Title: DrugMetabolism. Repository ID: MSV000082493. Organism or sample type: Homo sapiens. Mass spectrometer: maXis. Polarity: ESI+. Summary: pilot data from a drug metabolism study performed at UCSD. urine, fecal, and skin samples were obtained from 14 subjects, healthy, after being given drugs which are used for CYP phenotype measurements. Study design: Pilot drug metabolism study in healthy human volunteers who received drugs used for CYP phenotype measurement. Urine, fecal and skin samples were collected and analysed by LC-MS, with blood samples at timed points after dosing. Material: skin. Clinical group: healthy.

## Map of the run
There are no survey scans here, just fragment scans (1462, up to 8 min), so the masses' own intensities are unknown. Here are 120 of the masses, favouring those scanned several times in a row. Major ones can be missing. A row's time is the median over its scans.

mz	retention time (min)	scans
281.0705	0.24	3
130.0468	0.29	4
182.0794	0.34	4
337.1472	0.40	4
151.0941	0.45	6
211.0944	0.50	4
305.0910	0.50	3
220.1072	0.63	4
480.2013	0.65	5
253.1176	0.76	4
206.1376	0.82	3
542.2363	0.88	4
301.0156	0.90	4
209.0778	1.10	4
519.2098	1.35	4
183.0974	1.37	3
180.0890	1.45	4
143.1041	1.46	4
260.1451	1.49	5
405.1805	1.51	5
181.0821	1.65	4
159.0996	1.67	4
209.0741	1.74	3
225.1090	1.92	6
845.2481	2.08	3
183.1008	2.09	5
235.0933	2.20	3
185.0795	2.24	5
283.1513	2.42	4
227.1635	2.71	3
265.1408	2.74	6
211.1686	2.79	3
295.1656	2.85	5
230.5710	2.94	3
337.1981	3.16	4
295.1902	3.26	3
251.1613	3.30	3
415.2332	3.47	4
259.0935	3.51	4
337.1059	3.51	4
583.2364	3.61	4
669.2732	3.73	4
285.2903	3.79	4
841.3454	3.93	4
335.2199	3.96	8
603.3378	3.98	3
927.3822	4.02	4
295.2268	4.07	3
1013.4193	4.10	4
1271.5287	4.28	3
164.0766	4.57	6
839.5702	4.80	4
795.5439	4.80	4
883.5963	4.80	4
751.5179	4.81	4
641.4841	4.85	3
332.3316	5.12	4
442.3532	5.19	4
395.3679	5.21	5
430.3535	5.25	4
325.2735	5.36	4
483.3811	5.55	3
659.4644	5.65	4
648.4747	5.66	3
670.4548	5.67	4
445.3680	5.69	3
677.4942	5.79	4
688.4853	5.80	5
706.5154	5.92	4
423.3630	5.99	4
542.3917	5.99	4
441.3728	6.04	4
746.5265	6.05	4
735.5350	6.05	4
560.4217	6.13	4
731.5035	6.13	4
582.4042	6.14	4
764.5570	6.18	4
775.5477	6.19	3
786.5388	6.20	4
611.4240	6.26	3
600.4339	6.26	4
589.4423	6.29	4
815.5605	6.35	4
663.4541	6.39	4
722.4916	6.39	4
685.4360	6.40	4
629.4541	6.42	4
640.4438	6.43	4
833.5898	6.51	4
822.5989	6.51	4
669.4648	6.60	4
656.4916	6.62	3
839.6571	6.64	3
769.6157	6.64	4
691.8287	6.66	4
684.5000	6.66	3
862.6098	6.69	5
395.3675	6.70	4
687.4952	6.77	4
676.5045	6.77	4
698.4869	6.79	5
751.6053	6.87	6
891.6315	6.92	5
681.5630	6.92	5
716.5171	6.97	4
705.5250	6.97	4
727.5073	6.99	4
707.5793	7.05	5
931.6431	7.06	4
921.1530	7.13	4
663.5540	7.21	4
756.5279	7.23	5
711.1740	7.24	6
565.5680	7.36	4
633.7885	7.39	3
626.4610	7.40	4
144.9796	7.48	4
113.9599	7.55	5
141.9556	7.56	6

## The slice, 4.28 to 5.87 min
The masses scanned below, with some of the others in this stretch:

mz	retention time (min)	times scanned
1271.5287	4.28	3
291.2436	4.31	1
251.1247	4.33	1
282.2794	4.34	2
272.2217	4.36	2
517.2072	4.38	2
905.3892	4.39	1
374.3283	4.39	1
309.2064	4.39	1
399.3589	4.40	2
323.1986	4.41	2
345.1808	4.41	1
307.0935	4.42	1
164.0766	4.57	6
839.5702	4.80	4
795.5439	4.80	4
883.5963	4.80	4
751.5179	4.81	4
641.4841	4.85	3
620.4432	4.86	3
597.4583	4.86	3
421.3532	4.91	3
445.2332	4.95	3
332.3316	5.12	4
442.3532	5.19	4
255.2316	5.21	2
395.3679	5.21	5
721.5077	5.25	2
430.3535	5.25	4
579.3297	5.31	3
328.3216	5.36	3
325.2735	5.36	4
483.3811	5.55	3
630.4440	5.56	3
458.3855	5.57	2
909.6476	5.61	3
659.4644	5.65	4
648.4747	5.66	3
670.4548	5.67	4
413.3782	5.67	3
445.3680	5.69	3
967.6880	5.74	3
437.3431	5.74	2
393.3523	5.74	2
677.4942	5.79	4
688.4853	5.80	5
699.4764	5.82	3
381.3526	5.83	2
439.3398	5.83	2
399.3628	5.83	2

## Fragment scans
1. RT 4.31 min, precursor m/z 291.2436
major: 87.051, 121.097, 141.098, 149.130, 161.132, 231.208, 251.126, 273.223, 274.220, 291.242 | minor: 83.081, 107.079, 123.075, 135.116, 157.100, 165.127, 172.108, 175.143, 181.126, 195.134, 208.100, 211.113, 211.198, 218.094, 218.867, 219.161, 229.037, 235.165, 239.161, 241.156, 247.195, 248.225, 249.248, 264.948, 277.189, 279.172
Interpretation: Ion formula C18H31N2O+; adduct and structure open. A better scan would help confirm this.

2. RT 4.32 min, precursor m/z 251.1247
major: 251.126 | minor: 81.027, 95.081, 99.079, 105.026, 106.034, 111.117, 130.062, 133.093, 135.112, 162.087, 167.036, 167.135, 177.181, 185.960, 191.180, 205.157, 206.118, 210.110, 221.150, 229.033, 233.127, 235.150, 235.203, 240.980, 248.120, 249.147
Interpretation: Best ion formula, uncertain: C12H20NaO4+. A better scan would help confirm this.

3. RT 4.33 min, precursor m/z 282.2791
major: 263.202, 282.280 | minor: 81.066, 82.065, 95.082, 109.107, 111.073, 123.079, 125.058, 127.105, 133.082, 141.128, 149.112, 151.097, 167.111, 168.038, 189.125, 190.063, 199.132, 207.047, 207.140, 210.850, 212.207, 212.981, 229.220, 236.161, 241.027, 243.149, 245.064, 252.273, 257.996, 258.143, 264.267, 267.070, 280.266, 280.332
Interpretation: Best ion formula, uncertain: C18H36NO+.

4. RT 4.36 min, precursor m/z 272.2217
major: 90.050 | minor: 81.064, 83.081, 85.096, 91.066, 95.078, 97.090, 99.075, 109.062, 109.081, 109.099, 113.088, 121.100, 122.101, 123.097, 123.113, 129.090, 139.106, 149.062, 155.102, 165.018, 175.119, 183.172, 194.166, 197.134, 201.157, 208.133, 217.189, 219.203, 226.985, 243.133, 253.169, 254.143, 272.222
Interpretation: Ion formula C15H30NO3+; adduct and structure open. A better scan would help confirm this. Some main peaks are unassigned, so the spectrum may be mixed.

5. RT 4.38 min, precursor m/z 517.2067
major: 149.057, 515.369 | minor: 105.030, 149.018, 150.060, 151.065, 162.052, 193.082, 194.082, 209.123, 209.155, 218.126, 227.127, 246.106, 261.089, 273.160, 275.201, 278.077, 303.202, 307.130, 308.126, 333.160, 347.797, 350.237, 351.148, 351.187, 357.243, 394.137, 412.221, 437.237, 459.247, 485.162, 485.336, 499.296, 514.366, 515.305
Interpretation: Best ion formula, uncertain: C27H33O10+. A better scan would help confirm this. Some main peaks are unassigned, so the spectrum may be mixed.

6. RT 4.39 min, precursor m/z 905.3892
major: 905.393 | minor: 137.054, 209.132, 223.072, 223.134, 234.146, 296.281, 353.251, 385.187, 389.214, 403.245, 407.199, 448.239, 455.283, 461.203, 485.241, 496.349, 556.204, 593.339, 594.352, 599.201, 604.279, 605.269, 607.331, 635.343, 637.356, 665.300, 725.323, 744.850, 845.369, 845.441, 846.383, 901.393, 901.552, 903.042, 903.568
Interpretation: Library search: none. No formula scored well. Neutral losses: C2H4O2 to 845.369, C6H12O6 to 725.323.

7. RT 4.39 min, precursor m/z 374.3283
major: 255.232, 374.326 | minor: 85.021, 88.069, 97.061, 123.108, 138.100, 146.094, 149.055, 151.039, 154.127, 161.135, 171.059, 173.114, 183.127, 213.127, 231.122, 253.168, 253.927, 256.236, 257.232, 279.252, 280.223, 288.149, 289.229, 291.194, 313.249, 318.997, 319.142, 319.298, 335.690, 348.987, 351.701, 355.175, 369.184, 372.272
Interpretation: Best ion formula, uncertain: C21H44NO4+. A better scan would help confirm this. Confidence 0.88.
Peaks: 255.232 C16H31O2+ | 374.326 precursor

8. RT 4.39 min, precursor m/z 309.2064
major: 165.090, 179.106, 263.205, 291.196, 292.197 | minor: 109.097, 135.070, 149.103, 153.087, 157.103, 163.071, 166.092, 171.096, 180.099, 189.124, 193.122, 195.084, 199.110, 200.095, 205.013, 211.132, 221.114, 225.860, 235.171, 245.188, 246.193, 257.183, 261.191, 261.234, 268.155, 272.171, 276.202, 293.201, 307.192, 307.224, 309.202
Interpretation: Best ion formula, uncertain: C18H29O4+. Confidence 0.83.
Peaks: 165.090 C10H13O2+ | 179.106 C11H15O2+ | 193.122 C12H17O2+ | 211.132 C12H19O3+ (loss of C6H10O) | 221.114 C13H17O3+ (loss of C5H12O) | 245.188 C17H25O+ (loss of CH2O2 + H2O) | 291.196 C18H27O3+ (loss of H2O) | 309.202 precursor

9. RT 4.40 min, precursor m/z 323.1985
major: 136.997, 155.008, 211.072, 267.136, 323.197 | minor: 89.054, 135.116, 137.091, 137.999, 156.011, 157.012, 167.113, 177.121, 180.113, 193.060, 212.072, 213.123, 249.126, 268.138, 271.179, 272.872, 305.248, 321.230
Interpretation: Best ion formula, uncertain: C15H32O5P+. A better scan would help confirm this. Some main peaks are unassigned, so the spectrum may be mixed.

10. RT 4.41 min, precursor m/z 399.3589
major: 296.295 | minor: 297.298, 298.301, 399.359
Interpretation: [M+H]+ of C23H46N2O3; probably pendecamaine, CCCCCCCCCCCCCCCC(=O)NCCC[N+](C)(C)CC(=O)[O-] or a near isomer. Confidence 0.80. Class: Carboxylic acids and derivatives.
Peaks: 296.295 C19H38NO+ | 399.359 precursor

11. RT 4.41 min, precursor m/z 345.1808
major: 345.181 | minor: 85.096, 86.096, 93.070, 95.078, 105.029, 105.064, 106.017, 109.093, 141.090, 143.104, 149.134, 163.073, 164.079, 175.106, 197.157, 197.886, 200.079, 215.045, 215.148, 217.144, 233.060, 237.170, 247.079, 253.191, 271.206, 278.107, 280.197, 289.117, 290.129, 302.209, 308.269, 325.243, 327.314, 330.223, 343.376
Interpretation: [M+Na]+ of C15H31O5P; best candidate, uncertain: butyl 3-dibutoxyphosphorylpropanoate, CCCCOC(=O)CCP(=O)(OCCCC)OCCCC. Confidence 0.68. Class: Organic phosphonic acids and derivatives. This ion alone may not settle the call.
Peaks: 93.070 C7H9+ | 215.045 C7H13NaO4P+ | 253.191 C12H30O3P+ (loss of C3HNaO2) | 289.117 C11H23NaO5P+ (loss of C4H8) | 345.181 precursor

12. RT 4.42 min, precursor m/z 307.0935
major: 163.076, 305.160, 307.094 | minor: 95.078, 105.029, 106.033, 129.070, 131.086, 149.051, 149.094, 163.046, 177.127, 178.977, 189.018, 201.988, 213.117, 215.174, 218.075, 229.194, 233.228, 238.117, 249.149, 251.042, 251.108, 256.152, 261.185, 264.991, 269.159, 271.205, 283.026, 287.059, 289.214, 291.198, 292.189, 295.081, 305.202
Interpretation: Best ion formula, uncertain: C17H16NaO4+.

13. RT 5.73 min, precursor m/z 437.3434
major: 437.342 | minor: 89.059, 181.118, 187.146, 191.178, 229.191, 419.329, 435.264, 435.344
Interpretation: Best ion formula, uncertain: C30H45O2+. A better scan would help confirm this.

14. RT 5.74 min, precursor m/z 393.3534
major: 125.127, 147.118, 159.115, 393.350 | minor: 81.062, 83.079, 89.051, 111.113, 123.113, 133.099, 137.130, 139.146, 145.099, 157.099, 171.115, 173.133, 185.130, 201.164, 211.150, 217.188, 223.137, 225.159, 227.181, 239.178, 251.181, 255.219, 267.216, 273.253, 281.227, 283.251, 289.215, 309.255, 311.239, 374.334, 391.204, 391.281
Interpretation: Ion formula C29H45+; adduct and structure open. A better scan would help confirm this.

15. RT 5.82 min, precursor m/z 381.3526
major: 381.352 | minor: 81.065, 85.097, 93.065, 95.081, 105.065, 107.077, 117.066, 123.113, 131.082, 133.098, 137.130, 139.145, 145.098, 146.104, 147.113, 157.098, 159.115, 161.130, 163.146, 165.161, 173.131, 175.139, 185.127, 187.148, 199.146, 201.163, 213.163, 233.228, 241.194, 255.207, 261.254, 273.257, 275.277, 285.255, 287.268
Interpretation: Best ion formula, uncertain: C28H45+. A better scan would help confirm this.

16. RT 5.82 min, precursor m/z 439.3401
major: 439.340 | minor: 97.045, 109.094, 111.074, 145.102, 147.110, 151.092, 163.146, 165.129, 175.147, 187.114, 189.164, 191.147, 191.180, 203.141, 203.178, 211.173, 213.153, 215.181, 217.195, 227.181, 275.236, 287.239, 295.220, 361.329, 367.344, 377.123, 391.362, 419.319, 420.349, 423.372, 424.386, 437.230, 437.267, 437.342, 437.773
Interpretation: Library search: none. No formula scored well. Fragments with one fitting formula: 147.110 C6H15N2O2+.

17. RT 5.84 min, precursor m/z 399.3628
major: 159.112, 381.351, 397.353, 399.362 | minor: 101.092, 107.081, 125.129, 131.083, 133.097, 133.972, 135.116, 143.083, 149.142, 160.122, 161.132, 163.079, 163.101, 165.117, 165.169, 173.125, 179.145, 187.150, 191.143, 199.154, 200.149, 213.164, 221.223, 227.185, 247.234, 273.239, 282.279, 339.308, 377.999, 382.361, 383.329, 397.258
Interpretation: Best ion formula, uncertain: C28H47O+.

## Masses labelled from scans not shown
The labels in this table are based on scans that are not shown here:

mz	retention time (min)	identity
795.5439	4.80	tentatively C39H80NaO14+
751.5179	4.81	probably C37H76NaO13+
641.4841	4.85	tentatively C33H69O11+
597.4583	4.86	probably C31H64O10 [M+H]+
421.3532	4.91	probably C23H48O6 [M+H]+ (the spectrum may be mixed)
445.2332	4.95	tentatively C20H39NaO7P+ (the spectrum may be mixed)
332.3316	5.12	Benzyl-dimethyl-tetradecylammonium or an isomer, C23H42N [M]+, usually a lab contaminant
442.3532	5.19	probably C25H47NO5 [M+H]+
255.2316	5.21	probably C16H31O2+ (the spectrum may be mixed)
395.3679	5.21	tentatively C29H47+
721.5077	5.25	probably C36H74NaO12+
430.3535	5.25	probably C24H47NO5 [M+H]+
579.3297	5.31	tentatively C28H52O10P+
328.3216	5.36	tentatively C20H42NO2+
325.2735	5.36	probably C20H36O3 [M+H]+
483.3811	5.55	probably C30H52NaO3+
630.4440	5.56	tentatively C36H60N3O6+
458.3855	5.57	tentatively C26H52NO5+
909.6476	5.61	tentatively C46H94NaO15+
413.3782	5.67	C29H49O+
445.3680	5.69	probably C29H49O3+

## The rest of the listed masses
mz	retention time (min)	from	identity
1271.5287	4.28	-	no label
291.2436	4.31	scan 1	probably C18H31N2O+
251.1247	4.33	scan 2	tentatively C12H20NaO4+
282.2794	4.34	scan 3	tentatively C18H36NO+
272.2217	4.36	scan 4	probably C15H30NO3+ (the spectrum may be mixed)
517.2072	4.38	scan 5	tentatively C27H33O10+ (the spectrum may be mixed)
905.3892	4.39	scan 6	no label
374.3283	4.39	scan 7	tentatively C21H44NO4+
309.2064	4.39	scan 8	tentatively C18H29O4+
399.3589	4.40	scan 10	likely pendecamaine or an isomer, C23H46N2O3 [M+H]+, usually a lab contaminant
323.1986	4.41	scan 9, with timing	probably [M+H]+ of the molecule that gives 345.1808 (tentatively butyl 3-dibutoxyphosphorylpropanoate), usually a lab contaminant
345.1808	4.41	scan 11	tentatively butyl 3-dibutoxyphosphorylpropanoate, C15H31O5P [M+Na]+, usually a lab contaminant
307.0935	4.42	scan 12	tentatively C17H16NaO4+
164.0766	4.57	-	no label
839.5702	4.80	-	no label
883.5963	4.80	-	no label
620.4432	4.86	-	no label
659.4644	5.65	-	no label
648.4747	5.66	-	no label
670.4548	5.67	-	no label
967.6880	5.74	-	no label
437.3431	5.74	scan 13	tentatively C30H45O2+
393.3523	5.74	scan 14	probably C29H45+
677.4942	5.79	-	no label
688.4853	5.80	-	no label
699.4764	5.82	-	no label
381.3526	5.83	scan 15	tentatively C28H45+
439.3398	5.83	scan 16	no label
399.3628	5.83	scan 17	tentatively C28H47O+

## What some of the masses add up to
- At 4.41 min, 2 masses probably come from one molecule, tentatively butyl 3-dibutoxyphosphorylpropanoate (C15H31O5P), usually a lab contaminant: 345.1808 [M+Na]+ and 323.1986 [M+H]+.